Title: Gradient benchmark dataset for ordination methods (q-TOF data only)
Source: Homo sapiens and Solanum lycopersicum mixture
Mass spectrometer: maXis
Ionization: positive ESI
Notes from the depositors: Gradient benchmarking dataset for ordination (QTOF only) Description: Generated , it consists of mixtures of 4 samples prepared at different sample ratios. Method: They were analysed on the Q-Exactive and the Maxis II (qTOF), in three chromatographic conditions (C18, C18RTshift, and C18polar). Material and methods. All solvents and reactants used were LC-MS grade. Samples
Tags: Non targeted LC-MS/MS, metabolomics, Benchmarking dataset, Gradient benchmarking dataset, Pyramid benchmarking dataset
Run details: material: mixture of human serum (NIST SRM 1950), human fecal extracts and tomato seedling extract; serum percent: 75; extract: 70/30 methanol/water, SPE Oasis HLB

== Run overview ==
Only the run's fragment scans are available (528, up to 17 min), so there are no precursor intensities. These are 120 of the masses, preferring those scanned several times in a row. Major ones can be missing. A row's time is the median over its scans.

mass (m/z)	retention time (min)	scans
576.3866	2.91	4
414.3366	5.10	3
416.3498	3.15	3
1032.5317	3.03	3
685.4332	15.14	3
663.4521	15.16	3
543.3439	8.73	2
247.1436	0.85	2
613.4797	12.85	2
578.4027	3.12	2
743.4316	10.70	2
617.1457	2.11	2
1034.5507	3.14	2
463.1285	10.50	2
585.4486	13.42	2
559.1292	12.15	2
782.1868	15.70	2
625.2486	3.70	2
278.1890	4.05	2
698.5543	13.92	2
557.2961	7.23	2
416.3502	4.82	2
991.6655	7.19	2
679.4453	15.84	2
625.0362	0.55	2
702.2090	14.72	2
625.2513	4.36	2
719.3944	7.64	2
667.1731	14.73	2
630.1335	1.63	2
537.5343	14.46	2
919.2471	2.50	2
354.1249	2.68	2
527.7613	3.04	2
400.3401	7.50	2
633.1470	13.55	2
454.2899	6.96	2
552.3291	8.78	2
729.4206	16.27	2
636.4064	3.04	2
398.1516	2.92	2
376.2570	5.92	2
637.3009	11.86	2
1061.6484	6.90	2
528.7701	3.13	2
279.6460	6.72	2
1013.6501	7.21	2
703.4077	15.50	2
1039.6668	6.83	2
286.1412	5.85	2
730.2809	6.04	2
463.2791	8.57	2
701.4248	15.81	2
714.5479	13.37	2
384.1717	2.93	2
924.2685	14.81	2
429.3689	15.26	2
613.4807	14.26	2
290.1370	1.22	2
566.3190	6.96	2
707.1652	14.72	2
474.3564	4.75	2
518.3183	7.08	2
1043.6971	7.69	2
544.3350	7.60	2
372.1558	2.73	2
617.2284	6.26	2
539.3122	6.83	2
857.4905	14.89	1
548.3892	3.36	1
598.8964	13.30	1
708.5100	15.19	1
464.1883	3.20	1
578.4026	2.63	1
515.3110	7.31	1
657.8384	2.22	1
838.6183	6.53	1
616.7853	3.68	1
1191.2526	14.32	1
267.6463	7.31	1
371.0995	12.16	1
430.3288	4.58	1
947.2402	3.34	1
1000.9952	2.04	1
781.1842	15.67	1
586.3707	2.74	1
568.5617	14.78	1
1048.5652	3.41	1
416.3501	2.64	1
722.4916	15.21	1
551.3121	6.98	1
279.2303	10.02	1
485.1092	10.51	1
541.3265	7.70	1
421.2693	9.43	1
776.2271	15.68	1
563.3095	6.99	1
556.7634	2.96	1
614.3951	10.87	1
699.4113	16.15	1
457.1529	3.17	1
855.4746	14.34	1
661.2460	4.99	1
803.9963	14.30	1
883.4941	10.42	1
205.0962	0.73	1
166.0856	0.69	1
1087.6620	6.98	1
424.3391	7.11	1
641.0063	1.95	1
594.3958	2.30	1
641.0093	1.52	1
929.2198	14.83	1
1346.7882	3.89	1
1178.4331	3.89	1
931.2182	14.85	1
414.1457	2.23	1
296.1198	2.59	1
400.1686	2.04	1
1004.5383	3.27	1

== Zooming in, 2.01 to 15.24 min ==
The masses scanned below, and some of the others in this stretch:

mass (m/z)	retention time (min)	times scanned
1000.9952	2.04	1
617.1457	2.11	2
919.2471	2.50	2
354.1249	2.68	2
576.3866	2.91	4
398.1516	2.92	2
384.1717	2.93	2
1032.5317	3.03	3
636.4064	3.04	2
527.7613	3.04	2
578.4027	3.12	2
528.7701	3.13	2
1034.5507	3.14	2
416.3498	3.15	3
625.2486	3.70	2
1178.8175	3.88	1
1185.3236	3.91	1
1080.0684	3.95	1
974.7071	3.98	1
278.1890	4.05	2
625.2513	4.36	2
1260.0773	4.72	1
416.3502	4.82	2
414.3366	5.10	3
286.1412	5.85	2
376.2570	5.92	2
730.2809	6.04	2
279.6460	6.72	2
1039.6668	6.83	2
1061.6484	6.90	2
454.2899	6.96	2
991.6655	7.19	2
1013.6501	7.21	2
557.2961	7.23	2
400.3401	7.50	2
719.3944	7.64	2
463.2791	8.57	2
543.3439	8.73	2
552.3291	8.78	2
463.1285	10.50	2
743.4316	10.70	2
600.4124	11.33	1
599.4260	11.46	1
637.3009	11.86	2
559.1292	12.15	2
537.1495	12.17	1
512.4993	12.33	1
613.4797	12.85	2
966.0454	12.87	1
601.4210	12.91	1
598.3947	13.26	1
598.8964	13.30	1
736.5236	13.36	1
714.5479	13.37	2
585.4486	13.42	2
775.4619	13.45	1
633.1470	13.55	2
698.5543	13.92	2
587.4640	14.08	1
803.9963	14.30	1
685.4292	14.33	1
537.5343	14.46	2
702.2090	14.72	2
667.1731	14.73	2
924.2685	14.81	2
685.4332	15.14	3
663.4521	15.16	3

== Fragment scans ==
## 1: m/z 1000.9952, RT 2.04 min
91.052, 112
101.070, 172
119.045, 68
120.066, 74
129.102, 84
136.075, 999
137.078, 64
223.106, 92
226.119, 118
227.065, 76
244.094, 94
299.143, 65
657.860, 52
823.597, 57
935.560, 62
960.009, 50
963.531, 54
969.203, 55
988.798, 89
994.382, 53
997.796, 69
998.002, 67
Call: Low-mass fragments fit 136.075 C8H10NO+, 129.102 C6H13N2O+, 101.070 C4H9N2O+. Commonly read as 136.075 (tyrosine immonium), though other structures fit.

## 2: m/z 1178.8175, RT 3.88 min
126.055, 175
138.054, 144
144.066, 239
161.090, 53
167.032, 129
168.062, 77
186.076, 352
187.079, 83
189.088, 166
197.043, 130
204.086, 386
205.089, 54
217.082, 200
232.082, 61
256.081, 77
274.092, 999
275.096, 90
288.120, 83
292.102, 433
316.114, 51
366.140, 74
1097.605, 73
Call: Low-mass fragments fit 144.066 C6H10NO3+, 126.055 C6H8NO2+.

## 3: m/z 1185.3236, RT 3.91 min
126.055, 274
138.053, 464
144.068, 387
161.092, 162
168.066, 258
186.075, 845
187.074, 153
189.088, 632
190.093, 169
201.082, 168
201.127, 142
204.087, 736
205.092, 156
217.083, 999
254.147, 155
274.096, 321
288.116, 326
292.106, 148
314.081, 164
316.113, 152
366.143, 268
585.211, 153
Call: Low-mass fragments fit 168.066 C8H10NO3+, 161.092 C6H13N2O3+, 126.055 C6H8NO2+.

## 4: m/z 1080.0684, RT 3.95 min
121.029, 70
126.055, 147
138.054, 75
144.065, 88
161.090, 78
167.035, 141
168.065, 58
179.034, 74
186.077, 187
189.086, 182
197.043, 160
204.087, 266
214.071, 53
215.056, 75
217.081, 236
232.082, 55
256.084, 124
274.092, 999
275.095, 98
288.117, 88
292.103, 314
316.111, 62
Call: Low-mass fragments fit 144.065 C6H10NO3+, 126.055 C6H8NO2+.

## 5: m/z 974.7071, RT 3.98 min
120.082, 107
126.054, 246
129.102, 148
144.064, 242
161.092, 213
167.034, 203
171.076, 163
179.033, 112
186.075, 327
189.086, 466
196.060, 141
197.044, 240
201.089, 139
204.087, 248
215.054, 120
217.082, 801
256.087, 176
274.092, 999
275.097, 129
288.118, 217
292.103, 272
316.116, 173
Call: Low-mass fragments fit 171.076 C7H11N2O3+, 161.092 C6H13N2O3+.

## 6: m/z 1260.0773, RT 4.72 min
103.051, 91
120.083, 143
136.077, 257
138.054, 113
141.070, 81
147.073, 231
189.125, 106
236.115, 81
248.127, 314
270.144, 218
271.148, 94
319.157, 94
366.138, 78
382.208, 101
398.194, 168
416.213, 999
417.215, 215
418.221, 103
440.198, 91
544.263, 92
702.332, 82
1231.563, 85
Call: A weak lead: HexCer 74:10;O2, C80H139NO8, [M+NH4]+. Estimated probability 0.56.
Peak formulas, by exact mass: m/z 138.054 C7H8NO2+; m/z 141.070 C11H9+; m/z 248.127 C14H18NO3+; m/z 382.208 C19H30N2O6+•; m/z 398.194 C20H30O8+•; m/z 416.213 C31H28O+•

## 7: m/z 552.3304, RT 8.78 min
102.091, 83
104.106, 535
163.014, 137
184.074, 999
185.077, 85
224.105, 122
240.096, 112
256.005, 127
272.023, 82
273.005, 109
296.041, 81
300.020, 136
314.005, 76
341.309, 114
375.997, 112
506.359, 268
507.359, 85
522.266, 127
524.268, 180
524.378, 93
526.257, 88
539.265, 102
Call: Low-mass fragments fit 104.106 C5H14NO+. Commonly read as 104.106 (choline), though other structures fit.

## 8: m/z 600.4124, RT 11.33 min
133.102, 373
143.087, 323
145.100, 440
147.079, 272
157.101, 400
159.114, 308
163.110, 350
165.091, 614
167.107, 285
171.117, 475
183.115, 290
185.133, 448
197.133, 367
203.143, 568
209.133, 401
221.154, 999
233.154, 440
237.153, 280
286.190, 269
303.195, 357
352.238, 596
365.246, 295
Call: Low-mass fragments fit 171.117 C13H15+, 165.091 C10H13O2+, 157.101 C12H13+, 145.100 C11H13+.

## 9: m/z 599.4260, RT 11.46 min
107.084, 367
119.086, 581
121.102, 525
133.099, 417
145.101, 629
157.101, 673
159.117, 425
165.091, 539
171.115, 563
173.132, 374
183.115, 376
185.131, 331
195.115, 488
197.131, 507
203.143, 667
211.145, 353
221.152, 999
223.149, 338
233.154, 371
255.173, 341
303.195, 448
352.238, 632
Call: Low-mass fragments fit 173.132 C13H17+, 165.091 C10H13O2+, 159.117 C12H15+, 157.101 C12H13+, 145.101 C11H13+, 119.086 C9H11+.

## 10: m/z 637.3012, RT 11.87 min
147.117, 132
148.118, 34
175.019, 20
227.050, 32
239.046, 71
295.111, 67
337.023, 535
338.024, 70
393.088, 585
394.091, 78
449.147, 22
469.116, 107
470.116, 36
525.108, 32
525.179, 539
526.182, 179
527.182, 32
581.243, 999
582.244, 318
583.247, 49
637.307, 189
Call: Ion formula probably C33H51O8P2+. Estimated probability 0.58.
Peak formulas, by exact mass: m/z 147.117 C11H15+; m/z 239.046 C11H12O4P+; m/z 295.111 C22H15O+; m/z 337.023 C11H15O8P2+; m/z 393.088 C15H23O8P2+; m/z 469.116 C21H27O8P2+; m/z 525.179 C25H35O8P2+; m/z 581.243 C29H43O8P2+ loss of C4H8; m/z 637.307 precursor
Ranked candidates for C33H50O8P2 [M+H]+: CC(C)(C)c1ccc(OP2(=O)OCC3(CO2)COP(=O)(Oc2ccc(C(C)(C)C)cc2C(C)(C)C)OC3)c(C(C)(C)C)c1 0.40; something else 0.60

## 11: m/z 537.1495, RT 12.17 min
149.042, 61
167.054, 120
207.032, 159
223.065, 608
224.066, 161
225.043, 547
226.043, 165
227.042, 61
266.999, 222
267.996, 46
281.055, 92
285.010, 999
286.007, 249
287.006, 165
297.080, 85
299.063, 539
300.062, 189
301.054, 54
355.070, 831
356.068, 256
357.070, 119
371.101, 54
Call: Reads as siloxane background ion. Estimated probability 0.95.

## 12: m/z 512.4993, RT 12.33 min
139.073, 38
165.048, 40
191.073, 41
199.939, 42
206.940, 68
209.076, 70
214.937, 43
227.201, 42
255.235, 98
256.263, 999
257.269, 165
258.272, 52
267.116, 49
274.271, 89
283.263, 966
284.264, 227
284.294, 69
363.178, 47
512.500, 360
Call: Ion formula probably C32H66NO3+. A better scan would help confirm this. Estimated probability 0.87.
Peak formulas, by exact mass: m/z 227.201 C14H27O2+; m/z 256.263 C16H34NO+; m/z 283.263 C18H35O2+; m/z 284.294 C18H38NO+; m/z 512.500 precursor

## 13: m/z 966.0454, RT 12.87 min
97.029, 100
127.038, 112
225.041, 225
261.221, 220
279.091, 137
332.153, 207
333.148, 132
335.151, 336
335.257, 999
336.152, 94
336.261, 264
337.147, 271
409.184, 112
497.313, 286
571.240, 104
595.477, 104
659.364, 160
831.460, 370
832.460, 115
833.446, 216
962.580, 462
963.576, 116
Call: Low-mass fragments fit 97.029 C5H5O2+.

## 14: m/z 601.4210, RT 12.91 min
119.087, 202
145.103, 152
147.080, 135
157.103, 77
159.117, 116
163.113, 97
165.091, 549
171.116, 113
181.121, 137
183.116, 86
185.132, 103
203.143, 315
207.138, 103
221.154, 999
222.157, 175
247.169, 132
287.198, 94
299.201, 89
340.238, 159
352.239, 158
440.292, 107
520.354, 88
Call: Ion formula probably C40H57O4+. Estimated probability 0.79.
Peak formulas, by exact mass: m/z 147.080 C10H11O+; m/z 159.117 C12H15+; m/z 165.091 C10H13O2+; m/z 171.116 C13H15+; m/z 181.121 C11H17O2+; m/z 183.116 C14H15+; m/z 185.132 C14H17+; m/z 203.143 C14H19O+; m/z 207.138 C13H19O2+; m/z 221.154 C14H21O2+; m/z 247.169 C16H23O2+; m/z 299.201 C20H27O2+; m/z 352.239 C24H32O2+•; m/z 440.292 C28H40O4+•

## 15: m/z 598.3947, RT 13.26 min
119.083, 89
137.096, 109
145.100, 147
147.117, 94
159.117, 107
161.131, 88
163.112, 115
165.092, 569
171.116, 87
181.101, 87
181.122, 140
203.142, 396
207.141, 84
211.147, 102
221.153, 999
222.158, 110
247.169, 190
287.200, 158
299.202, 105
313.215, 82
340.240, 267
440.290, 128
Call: Low-mass fragments fit 171.116 C13H15+, 165.092 C10H13O2+, 163.112 C11H15O+, 159.117 C12H15+, 147.117 C11H15+, 145.100 C11H13+, 137.096 C9H13O+.

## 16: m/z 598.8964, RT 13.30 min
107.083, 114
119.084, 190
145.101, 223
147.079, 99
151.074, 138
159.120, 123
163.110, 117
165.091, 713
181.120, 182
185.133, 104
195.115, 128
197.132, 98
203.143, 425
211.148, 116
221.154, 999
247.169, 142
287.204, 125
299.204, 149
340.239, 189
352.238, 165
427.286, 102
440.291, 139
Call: Low-mass fragments fit 145.101 C11H13+.

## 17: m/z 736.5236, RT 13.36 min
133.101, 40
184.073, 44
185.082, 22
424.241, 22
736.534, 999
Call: Likely the lipid PC O-34:6 (C42H74NO7P, [M+H]+). Estimated probability 0.75.
Peak formulas, by exact mass: m/z 133.101 C10H13+; m/z 184.073 C5H15NO4P+; m/z 185.082 C12H11NO+•; m/z 736.534 precursor

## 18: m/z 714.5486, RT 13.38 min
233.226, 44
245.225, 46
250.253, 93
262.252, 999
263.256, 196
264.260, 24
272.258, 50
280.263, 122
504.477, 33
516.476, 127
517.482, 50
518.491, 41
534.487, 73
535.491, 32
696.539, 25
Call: Ion C40H76NO9+, likely [M+H]+ of C40H75NO9; structure open. Estimated probability 0.99. Class: Sphingolipids.
Peak formulas, by exact mass: m/z 233.226 C17H29+; m/z 245.225 C18H29+; m/z 250.253 C17H32N+; m/z 262.252 C18H32N+; m/z 272.258 C16H34NO2+; m/z 280.263 C18H34NO+; m/z 516.476 C34H62NO2+; m/z 518.491 C34H64NO2+; m/z 534.487 C34H64NO3+

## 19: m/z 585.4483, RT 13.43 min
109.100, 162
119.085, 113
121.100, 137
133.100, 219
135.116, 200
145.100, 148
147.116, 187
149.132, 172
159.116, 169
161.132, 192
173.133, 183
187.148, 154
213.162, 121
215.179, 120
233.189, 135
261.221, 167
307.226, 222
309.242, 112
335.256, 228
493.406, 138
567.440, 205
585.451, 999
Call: Composition C37H61O5+; not identified further. Estimated probability 1.00. Class: Glycerolipids.
Peak formulas, by exact mass: m/z 109.100 C8H13+; m/z 119.085 C9H11+; m/z 121.100 C9H13+; m/z 133.100 C10H13+; m/z 135.116 C10H15+; m/z 145.100 C11H13+; m/z 147.116 C11H15+; m/z 149.132 C11H17+; m/z 159.116 C12H15+; m/z 161.132 C12H17+; m/z 173.133 C13H17+; m/z 187.148 C14H19+; m/z 215.179 C16H23+; m/z 233.189 C16H25O+; m/z 261.221 C18H29O+; m/z 307.226 C19H31O3+; m/z 309.242 C19H33O3+; m/z 567.440 C37H59O4+ loss of H2O; m/z 585.451 precursor

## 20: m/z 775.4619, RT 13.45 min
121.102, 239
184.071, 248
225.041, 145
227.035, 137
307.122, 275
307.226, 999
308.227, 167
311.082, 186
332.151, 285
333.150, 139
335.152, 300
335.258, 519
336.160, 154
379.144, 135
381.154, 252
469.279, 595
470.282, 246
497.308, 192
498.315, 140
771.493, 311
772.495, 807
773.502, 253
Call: Low-mass fragments fit 121.102 C9H13+.

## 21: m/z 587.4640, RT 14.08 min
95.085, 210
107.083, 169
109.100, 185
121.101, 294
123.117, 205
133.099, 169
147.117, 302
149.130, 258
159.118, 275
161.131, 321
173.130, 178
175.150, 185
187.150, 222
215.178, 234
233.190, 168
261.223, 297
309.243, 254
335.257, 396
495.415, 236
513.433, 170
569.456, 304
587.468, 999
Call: Ion C37H63O5+, likely [M+H]+ of C37H62O5; structure open.

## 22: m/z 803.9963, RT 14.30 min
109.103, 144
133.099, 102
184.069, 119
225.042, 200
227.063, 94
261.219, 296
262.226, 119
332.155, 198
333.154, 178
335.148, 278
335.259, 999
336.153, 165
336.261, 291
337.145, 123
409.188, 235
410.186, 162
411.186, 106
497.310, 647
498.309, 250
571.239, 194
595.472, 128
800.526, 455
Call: Not annotated.

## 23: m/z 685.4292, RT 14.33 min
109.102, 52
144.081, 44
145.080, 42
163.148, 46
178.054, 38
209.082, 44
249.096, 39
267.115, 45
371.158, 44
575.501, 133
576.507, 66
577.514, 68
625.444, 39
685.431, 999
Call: Ion formula probably C42H63NaO4P+. Another ion of the same compound would help confirm this.

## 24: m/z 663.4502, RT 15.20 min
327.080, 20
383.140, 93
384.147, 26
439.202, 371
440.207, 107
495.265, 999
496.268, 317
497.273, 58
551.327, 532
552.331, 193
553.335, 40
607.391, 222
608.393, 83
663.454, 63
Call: [M+H]+ of Tris(2,4-di-tert-butylphenyl)phosphate (C42H63O4P); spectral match. c1c(C(C)(C)C)ccc(OP(=O)(Oc2ccc(C(C)(C)C)cc2C(C)(C)C)Oc2ccc(C(C)(C)C)cc2C(C)(C)C)c1C(C)(C)C Stereochemistry is not determined. Compound class: Organic acids and derivatives > Organic phosphoric acids and derivatives.
Peak formulas, by exact mass: m/z 383.140 C22H24O4P+; m/z 439.202 C26H32O4P+; m/z 495.265 C30H40O4P+; m/z 551.327 C34H48O4P+; m/z 607.391 C38H56O4P+ loss of C4H8; m/z 663.454 precursor

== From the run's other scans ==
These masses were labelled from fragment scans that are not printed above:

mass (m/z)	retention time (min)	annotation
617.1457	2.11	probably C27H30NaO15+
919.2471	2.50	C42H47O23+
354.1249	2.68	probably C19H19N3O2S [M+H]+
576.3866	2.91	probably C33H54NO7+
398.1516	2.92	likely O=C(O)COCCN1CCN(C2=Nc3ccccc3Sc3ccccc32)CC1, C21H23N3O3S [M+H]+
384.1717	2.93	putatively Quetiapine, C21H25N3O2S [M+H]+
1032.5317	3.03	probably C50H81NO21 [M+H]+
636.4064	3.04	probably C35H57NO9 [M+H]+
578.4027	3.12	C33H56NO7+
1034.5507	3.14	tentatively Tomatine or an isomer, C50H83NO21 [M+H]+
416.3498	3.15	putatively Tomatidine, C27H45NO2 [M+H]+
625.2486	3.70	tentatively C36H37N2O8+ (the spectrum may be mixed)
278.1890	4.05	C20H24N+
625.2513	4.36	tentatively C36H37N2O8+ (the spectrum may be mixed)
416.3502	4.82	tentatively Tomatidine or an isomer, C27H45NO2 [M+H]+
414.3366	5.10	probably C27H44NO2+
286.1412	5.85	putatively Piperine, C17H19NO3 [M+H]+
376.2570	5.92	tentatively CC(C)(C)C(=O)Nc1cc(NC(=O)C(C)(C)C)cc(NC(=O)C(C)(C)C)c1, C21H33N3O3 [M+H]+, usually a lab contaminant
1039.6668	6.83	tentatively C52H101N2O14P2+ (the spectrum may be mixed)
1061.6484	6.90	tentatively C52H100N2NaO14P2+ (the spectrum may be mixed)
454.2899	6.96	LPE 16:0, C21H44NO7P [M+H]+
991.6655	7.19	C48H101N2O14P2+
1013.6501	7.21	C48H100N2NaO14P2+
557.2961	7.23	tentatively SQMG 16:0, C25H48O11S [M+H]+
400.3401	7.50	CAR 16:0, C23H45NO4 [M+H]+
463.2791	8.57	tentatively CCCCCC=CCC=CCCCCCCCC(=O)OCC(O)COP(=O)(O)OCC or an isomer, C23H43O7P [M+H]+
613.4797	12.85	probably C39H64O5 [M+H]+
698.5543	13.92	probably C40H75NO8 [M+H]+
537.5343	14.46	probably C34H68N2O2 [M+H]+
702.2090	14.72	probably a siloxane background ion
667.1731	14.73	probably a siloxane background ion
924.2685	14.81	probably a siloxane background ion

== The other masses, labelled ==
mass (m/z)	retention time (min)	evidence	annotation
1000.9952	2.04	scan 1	unassigned
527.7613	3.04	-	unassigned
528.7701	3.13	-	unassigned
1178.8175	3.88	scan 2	unassigned
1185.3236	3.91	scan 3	unassigned
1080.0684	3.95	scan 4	unassigned
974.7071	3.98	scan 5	unassigned
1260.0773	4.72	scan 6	tentatively HexCer 74:10;O2, C80H139NO8 [M+NH4]+
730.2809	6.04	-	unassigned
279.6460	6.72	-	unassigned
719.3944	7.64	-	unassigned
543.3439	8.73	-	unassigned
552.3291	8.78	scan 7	unassigned
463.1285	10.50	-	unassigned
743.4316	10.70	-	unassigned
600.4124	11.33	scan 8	unassigned
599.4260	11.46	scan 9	unassigned
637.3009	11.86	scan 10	tentatively C33H51O8P2+
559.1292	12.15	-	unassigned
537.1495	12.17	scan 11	probably a siloxane background ion
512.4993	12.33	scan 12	tentatively C32H66NO3+
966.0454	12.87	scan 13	unassigned
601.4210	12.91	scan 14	tentatively C40H57O4+
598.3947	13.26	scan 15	unassigned
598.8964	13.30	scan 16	unassigned
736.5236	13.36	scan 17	likely PC O-34:6, C42H74NO7P [M+H]+
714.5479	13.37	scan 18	probably C40H75NO9 [M+H]+
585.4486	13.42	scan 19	C37H61O5+
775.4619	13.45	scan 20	unassigned
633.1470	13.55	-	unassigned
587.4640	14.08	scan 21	probably C37H62O5 [M+H]+
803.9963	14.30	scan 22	unassigned
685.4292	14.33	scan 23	tentatively C42H63NaO4P+
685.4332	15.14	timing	probably [M+Na]+ of the molecule that gives 663.4521 (putatively Tris(2,4-di-tert-butylphenyl)phosphate), usually a lab contaminant
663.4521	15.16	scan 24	putatively Tris(2,4-di-tert-butylphenyl)phosphate, C42H63O4P [M+H]+, usually a lab contaminant

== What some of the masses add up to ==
- At 15.16 min, 2 masses probably come from one molecule, putatively Tris(2,4-di-tert-butylphenyl)phosphate (C42H63O4P), usually a lab contaminant: 663.4521 [M+H]+ and 685.4332 [M+Na]+.